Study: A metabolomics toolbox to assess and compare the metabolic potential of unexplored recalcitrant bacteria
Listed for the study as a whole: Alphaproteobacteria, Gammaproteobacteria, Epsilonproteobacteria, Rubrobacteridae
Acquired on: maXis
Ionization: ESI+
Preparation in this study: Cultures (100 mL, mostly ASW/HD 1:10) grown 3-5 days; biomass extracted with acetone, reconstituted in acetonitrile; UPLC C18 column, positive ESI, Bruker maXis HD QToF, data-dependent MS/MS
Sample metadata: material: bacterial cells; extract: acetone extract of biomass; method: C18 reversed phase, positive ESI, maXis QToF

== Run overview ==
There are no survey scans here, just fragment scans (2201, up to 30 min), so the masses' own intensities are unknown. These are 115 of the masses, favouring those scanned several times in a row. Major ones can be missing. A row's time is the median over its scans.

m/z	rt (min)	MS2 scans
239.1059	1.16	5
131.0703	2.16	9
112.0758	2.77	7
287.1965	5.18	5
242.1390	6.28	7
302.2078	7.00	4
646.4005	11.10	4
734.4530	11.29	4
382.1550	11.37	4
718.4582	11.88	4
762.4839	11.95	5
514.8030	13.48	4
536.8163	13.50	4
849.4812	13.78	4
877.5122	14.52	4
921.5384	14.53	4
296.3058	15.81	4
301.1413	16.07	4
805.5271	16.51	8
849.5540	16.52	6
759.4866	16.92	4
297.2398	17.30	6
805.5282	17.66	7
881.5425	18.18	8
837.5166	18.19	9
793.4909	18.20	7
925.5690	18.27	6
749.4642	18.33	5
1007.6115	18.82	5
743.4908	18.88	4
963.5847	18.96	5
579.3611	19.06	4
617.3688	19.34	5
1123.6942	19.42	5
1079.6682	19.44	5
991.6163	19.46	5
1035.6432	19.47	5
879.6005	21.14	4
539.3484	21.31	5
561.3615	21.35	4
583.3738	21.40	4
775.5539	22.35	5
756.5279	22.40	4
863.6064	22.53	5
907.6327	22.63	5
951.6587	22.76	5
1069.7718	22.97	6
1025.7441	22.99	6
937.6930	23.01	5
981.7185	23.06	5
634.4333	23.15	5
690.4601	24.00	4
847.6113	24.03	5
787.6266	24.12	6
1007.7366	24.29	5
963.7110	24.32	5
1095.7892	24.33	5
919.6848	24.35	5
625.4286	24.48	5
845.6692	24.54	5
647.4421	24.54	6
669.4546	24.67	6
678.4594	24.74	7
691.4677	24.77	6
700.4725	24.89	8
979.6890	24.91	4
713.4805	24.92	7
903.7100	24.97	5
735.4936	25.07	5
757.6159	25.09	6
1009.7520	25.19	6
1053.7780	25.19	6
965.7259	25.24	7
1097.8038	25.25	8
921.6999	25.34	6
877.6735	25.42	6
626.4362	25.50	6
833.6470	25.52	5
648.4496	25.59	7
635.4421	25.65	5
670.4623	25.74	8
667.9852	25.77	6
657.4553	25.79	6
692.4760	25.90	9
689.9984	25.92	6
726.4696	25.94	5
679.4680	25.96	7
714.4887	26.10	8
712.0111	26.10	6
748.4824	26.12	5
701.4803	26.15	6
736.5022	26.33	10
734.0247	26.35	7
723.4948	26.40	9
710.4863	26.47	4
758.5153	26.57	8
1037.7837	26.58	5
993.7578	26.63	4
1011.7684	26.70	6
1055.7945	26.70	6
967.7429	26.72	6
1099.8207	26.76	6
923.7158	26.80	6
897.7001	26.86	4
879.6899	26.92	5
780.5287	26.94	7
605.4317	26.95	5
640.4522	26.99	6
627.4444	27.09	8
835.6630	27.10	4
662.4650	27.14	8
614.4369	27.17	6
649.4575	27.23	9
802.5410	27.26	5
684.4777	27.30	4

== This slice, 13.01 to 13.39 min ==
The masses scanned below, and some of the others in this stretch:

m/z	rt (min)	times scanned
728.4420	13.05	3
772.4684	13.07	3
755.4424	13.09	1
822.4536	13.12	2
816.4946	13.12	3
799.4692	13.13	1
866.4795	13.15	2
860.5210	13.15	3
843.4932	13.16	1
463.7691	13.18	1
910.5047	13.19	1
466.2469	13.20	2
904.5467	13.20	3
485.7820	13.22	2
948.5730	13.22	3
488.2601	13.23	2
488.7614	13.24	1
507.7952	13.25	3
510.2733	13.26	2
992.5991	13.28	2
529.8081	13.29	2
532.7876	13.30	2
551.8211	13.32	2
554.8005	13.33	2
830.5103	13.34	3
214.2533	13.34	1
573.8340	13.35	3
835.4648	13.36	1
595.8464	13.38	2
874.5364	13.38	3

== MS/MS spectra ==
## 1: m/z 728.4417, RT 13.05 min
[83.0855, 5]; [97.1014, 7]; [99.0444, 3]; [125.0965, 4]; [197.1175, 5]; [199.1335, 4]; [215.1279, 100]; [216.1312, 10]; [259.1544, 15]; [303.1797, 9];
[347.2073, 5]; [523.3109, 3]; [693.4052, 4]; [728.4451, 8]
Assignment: Likely formula C34H62O15 ([M+NH4]+, ion C34H66NO15+).
Chance of each structure for C34H62O15 [M+NH4]+: O=C(O)CCCCCCCC(=O)OCCOCCOCCOCCOCCOCCOCCOCCOC(=O)CCCCCCCC(=O)O (in silico) 0.15; other 0.85
Peak formulas, by exact mass: 83.0855 C6H11+; 97.1014 C7H13+; 125.0965 C8H13O+; 197.1175 C11H17O3+; 199.1335 C11H19O3+; 215.1279 C11H19O4+; 259.1544 C13H23O5+; 303.1797 C15H27O6+; 347.2073 C17H31O7+; 728.4451 C34H66NO15+ precursor

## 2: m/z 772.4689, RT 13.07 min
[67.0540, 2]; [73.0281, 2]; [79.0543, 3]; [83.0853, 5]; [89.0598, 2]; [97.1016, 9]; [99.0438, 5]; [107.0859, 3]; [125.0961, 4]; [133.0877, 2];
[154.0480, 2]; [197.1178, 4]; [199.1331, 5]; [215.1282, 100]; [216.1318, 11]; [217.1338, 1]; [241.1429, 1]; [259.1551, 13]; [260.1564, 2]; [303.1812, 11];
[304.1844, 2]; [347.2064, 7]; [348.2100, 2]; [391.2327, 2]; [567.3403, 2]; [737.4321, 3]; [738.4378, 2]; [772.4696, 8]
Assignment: Ion formula probably C36H70NO16+.
Chance of each structure for C36H66O16 [M+NH4]+: O=C(O)CCCCCCCC(=O)OCCOCCOCCOCCOCCOCCOCCOCCOCCOC(=O)CCCCCCCC(=O)O (in silico) 0.15; other 0.85
Peak formulas, by exact mass: 83.0853 C6H11+; 97.1016 C7H13+; 99.0438 C5H7O2+; 197.1178 C11H17O3+; 199.1331 C11H19O3+; 215.1282 C11H19O4+; 259.1551 C13H23O5+; 303.1812 C15H27O6+; 347.2064 C17H31O7+; 772.4696 C36H70NO16+ precursor

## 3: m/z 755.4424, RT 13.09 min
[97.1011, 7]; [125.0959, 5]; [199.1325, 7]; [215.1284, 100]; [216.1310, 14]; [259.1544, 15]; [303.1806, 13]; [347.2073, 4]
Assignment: By mass alone: 125.0959 C8H13O+, 97.1011 C7H13+. Formula: undetermined. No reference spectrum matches.

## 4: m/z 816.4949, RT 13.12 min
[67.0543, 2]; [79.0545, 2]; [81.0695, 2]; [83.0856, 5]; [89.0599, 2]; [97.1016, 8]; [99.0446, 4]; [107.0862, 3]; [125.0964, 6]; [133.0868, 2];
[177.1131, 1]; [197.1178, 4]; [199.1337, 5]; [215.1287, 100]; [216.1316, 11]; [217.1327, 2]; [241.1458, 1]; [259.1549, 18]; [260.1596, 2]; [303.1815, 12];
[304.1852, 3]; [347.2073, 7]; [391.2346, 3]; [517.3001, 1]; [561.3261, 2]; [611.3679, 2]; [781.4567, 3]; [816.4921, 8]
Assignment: Ion formula probably C38H74NO17+.
Chance of each structure for C38H70O17 [M+NH4]+: O=C(O)CCCCCCCC(=O)OCCOCCOCCOCCOCCOCCOCCOCCOCCOCCOC(=O)CCCCCCCC(=O)O (in silico) 0.20; other 0.80
Peak formulas, by exact mass: 83.0856 C6H11+; 97.1016 C7H13+; 99.0446 C5H7O2+; 125.0964 C8H13O+; 197.1178 C11H17O3+; 199.1337 C11H19O3+; 215.1287 C11H19O4+; 259.1549 C13H23O5+; 303.1815 C15H27O6+; 347.2073 C17H31O7+; 816.4921 C38H74NO17+ precursor

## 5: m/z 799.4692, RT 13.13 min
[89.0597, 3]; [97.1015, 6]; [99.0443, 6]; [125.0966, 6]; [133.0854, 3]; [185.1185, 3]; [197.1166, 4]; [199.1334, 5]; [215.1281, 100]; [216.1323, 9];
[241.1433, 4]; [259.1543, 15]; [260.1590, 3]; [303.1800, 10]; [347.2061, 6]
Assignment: By mass alone: 125.0966 C8H13O+, 99.0443 C5H7O2+, 97.1015 C7H13+. Formula: undetermined. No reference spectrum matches.

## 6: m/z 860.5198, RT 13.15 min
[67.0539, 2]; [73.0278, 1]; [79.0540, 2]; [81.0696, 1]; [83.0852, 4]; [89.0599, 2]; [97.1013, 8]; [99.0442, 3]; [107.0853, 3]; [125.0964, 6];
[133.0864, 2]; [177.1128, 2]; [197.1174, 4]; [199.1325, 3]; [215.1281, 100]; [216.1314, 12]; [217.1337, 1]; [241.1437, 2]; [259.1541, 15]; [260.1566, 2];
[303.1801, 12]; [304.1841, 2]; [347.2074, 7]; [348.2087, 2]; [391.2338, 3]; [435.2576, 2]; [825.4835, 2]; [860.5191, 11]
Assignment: Likely formula C40H74O18 ([M+NH4]+, ion C40H78NO18+).
Chance of each structure for C40H74O18 [M+NH4]+: O=C(O)CCCCCCCC(=O)OCCOCCOCCOCCOCCOCCOCCOCCOCCOCCOCCOC(=O)CCCCCCCC(=O)O (in silico) 0.16; other 0.84
Peak formulas, by exact mass: 83.0852 C6H11+; 97.1013 C7H13+; 125.0964 C8H13O+; 197.1174 C11H17O3+; 215.1281 C11H19O4+; 259.1541 C13H23O5+; 303.1801 C15H27O6+; 347.2074 C17H31O7+; 860.5191 C40H78NO18+ precursor

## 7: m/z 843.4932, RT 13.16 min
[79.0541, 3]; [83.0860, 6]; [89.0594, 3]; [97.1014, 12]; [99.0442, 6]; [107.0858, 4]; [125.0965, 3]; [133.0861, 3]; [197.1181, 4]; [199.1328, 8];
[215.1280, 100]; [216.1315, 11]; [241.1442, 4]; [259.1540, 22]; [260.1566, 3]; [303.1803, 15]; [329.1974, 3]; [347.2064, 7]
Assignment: Appears at about the same time as scan 6, and the two masses fit one molecule, C40H74O18, as [M+NH4]+ there and [M+H]+ here. That would make the ion C40H75O18+.
Peak formulas, by exact mass: 83.0860 C6H11+; 97.1014 C7H13+; 99.0442 C5H7O2+; 107.0858 C8H11+; 199.1328 C11H19O3+; 215.1280 C11H19O4+; 259.1540 C13H23O5+; 303.1803 C15H27O6+; 347.2064 C17H31O7+

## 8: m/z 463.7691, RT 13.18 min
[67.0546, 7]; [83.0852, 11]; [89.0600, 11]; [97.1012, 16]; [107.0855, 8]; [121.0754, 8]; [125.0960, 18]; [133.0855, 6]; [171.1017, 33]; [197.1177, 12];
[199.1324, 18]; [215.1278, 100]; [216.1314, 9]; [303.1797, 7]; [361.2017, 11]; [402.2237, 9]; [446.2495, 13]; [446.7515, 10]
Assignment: By mass alone: 171.1017 C9H15O3+, 125.0960 C8H13O+, 121.0754 C7H9N2+, 107.0855 C8H11+, 97.1012 C7H13+, 89.0600 C4H9O2+, 83.0852 C6H11+, 67.0546 C5H7+. Formula: undetermined. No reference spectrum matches.

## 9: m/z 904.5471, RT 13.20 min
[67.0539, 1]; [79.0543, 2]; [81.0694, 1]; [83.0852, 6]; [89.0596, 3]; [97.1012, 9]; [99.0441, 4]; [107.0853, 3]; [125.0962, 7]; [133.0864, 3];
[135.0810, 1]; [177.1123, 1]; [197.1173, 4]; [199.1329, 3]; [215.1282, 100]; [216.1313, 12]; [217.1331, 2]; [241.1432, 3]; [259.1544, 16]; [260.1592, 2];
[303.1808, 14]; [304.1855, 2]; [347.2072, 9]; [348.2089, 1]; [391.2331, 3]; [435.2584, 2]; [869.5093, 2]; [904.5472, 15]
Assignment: Ion formula probably C42H82NO19+.
Chance of each structure for C42H78O19 [M+NH4]+: O=C(O)CCCCCCCC(=O)OCCOCCOCCOCCOCCOCCOCCOCCOCCOCCOCCOCCOC(=O)CCCCCCCC(=O)O (in silico) 0.13; other 0.87
Peak formulas, by exact mass: 83.0852 C6H11+; 97.1012 C7H13+; 125.0962 C8H13O+; 215.1282 C11H19O4+; 259.1544 C13H23O5+; 303.1808 C15H27O6+; 347.2072 C17H31O7+; 904.5472 C42H82NO19+ precursor

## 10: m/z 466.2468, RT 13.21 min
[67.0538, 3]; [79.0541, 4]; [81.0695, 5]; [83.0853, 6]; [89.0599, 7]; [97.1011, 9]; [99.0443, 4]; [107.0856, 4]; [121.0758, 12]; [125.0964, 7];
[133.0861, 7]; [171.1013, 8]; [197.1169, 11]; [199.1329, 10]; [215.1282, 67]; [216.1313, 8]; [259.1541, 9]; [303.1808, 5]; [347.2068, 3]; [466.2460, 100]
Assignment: By mass alone: 133.0861 C6H13O3+, 125.0964 C8H13O+, 121.0758 C7H9N2+, 107.0856 C8H11+, 99.0443 C5H7O2+, 97.1011 C7H13+, 89.0599 C4H9O2+, 83.0853 C6H11+, 81.0695 C6H9+, 79.0541 C6H7+. Formula: undetermined. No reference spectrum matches.

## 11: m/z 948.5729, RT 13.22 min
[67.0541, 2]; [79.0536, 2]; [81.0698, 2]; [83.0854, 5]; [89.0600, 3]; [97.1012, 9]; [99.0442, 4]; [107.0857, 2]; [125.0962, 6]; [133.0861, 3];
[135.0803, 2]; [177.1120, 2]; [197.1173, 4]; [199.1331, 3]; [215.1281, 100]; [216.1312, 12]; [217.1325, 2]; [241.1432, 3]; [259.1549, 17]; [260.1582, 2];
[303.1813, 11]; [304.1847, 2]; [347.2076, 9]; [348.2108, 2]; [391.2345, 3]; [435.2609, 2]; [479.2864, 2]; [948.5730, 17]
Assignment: By mass alone: 125.0962 C8H13O+, 97.1012 C7H13+. Formula: undetermined. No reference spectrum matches.

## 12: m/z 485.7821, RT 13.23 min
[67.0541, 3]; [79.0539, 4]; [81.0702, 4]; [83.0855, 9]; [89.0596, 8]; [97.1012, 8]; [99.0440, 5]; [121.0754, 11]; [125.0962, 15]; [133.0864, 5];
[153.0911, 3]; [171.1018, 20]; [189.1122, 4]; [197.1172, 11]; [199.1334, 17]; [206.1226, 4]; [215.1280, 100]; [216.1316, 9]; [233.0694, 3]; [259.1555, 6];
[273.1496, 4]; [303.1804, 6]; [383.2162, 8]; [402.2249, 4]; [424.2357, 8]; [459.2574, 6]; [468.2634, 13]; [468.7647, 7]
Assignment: By mass alone: 171.1018 C9H15O3+, 125.0962 C8H13O+, 121.0754 C7H9N2+, 97.1012 C7H13+, 89.0596 C4H9O2+, 83.0855 C6H11+. Formula: undetermined. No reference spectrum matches.

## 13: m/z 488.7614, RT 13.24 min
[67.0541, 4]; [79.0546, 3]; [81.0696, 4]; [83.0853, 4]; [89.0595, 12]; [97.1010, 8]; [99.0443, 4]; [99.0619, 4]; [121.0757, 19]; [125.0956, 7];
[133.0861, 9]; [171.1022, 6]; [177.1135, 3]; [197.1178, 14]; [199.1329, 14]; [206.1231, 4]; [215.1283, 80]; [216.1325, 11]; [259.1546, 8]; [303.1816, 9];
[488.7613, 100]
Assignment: By mass alone: 171.1022 C9H15O3+, 133.0861 C6H13O3+, 121.0757 C7H9N2+, 97.1010 C7H13+, 89.0595 C4H9O2+, 83.0853 C6H11+. Formula: undetermined. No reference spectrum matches.

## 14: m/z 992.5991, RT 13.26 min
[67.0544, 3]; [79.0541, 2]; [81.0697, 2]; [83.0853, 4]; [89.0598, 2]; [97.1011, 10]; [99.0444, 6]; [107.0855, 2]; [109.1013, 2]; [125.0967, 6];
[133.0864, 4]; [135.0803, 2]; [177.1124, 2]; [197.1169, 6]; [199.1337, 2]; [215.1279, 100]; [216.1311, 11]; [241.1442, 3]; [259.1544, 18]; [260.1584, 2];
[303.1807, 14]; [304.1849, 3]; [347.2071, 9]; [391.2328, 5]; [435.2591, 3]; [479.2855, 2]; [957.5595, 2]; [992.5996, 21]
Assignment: By mass alone: 125.0967 C8H13O+, 99.0444 C5H7O2+, 97.1011 C7H13+. Formula: undetermined. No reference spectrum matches.

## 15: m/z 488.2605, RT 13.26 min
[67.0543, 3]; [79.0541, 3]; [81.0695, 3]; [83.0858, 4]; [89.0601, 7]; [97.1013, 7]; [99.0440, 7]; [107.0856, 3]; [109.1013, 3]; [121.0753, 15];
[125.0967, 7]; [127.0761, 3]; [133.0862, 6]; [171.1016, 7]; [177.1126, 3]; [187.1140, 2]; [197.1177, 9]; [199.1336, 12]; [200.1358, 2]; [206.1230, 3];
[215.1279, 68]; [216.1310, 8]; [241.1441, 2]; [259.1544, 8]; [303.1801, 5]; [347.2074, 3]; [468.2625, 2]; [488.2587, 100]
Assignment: By mass alone: 171.1016 C9H15O3+, 133.0862 C6H13O3+, 125.0967 C8H13O+, 99.0440 C5H7O2+, 97.1013 C7H13+, 89.0601 C4H9O2+, 83.0858 C6H11+. Ranked ion formulas (unconfirmed): C22H38N3O9+ 0.22. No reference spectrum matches.

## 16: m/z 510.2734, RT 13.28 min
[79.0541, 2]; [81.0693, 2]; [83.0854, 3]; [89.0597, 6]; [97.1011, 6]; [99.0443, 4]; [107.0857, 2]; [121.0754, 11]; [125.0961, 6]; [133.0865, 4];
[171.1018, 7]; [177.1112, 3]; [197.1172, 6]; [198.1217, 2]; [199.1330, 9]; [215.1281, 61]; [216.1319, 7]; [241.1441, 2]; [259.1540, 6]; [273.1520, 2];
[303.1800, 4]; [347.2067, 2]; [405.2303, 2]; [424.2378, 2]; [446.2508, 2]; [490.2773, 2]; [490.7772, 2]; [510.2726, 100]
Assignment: By mass alone: 171.1018 C9H15O3+, 133.0865 C6H13O3+, 125.0961 C8H13O+, 121.0754 C7H9N2+, 99.0443 C5H7O2+, 97.1011 C7H13+, 89.0597 C4H9O2+, 83.0854 C6H11+. Formula: undetermined. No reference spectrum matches.

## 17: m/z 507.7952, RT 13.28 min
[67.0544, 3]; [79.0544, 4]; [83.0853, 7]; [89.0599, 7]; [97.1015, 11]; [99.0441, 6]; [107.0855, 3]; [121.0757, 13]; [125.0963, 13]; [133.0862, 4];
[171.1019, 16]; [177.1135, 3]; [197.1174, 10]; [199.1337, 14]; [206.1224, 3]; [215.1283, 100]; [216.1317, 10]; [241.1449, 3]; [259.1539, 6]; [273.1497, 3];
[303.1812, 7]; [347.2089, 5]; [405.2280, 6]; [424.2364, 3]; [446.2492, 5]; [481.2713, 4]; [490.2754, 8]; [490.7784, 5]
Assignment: By mass alone: 171.1019 C9H15O3+, 125.0963 C8H13O+, 121.0757 C7H9N2+, 99.0441 C5H7O2+, 97.1015 C7H13+, 89.0599 C4H9O2+, 83.0853 C6H11+. Formula: undetermined. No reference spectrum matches.

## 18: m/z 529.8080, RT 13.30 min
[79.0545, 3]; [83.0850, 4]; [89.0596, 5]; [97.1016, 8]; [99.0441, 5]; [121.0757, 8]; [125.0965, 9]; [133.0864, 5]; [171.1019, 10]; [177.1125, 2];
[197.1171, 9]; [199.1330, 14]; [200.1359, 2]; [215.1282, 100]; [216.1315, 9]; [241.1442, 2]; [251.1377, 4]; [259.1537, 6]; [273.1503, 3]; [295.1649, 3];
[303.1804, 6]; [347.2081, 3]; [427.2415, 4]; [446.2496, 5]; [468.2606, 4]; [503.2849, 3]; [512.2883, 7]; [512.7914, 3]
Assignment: By mass alone: 171.1019 C9H15O3+, 125.0965 C8H13O+, 121.0757 C7H9N2+, 97.1016 C7H13+, 89.0596 C4H9O2+. Formula: undetermined. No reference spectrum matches.

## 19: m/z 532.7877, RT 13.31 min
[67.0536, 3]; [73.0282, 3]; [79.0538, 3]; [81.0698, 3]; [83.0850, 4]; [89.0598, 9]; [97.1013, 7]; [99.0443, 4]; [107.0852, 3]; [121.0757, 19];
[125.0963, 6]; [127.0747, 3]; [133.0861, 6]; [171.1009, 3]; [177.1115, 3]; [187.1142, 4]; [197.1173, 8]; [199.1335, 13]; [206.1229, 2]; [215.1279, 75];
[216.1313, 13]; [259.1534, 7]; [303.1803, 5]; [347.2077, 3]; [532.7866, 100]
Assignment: By mass alone: 133.0861 C6H13O3+, 125.0963 C8H13O+, 121.0757 C7H9N2+, 99.0443 C5H7O2+, 97.1013 C7H13+, 89.0598 C4H9O2+. Formula: undetermined. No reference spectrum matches.

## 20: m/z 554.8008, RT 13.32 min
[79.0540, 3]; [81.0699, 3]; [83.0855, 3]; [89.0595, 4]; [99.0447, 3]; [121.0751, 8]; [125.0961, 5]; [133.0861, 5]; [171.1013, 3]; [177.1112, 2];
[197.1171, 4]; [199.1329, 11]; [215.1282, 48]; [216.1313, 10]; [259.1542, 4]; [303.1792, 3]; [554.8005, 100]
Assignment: By mass alone: 133.0861 C6H13O3+, 125.0961 C8H13O+, 99.0447 C5H7O2+, 89.0595 C4H9O2+, 83.0855 C6H11+, 81.0699 C6H9+, 79.0540 C6H7+. Formula: undetermined. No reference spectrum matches.

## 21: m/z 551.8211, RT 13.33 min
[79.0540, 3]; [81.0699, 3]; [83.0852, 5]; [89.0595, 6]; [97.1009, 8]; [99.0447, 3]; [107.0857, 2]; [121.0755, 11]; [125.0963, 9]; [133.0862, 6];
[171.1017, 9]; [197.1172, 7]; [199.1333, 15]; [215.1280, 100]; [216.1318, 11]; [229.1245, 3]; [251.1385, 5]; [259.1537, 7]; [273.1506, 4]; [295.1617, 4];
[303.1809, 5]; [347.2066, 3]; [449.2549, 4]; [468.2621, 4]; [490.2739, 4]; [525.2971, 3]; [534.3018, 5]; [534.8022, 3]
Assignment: By mass alone: 171.1017 C9H15O3+, 133.0862 C6H13O3+, 125.0963 C8H13O+, 121.0755 C7H9N2+, 97.1009 C7H13+, 89.0595 C4H9O2+, 83.0852 C6H11+. Formula: undetermined. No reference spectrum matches.

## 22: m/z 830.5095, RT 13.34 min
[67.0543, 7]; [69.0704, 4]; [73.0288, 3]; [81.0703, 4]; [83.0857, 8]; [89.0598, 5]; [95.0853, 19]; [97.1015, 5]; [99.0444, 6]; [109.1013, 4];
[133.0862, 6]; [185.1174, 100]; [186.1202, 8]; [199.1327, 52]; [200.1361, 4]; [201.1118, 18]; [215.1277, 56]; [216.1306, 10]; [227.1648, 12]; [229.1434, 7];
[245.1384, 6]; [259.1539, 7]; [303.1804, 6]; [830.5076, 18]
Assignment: By mass alone: 133.0862 C6H13O3+, 99.0444 C5H7O2+, 95.0853 C7H11+, 83.0857 C6H11+, 67.0543 C5H7+. Formula: undetermined. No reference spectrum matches.

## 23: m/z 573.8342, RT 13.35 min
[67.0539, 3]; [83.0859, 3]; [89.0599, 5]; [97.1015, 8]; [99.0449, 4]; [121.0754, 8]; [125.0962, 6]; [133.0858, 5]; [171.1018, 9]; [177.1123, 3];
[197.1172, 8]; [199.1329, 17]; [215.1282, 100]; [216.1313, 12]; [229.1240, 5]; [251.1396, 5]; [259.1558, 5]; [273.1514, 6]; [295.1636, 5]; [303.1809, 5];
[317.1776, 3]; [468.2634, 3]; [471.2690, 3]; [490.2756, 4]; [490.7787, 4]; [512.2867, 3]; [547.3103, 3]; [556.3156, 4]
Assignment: By mass alone: 171.1018 C9H15O3+, 125.0962 C8H13O+, 121.0754 C7H9N2+, 97.1015 C7H13+, 89.0599 C4H9O2+. Formula: undetermined. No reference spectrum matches.

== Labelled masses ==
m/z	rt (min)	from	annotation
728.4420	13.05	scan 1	probably C34H62O15 [M+NH4]+, in a PEG-type series, so probably a contaminant
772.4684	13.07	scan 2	tentatively C36H70NO16+, in a PEG-type series, so probably a contaminant
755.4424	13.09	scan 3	unlabelled
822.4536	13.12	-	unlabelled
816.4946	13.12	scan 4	tentatively C38H74NO17+, in a PEG-type series, so probably a contaminant
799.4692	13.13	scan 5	unlabelled
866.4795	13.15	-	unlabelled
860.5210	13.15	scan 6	probably C40H74O18 [M+NH4]+, in a PEG-type series, so probably a contaminant
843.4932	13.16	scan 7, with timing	probably [M+H]+ of the molecule that gives 860.5210 (C40H74O18), in a PEG-type series, so probably a contaminant
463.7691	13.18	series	likely a PEG-type polymer or detergent, one of a series with steps of C2H4O
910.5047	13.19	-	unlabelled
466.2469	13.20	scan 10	unlabelled
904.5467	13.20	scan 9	tentatively C42H82NO19+, in a PEG-type series, so probably a contaminant
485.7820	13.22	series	likely a PEG-type polymer or detergent, one of a series with steps of C2H4O
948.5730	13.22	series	likely a PEG-type polymer or detergent, one of a series with steps of C2H4O
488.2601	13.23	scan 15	unlabelled
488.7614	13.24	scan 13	unlabelled
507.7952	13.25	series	likely a PEG-type polymer or detergent, one of a series with steps of C2H4O
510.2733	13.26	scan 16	unlabelled
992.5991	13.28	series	likely a PEG-type polymer or detergent, one of a series with steps of C2H4O
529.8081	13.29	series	likely a PEG-type polymer or detergent, one of a series with steps of C2H4O
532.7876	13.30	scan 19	unlabelled
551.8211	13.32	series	likely a PEG-type polymer or detergent, one of a series with steps of C2H4O
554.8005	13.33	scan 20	unlabelled
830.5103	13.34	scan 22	unlabelled
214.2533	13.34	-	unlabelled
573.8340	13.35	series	likely a PEG-type polymer or detergent, one of a series with steps of C2H4O
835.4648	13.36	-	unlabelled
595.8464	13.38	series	likely a PEG-type polymer or detergent, one of a series with steps of C2H4O
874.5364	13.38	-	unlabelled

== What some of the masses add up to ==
- At 13.15 min, 2 masses probably come from one molecule, C40H74O18, in a PEG-type series, so probably a contaminant: 860.5210 [M+NH4]+ and 843.4932 [M+H]+.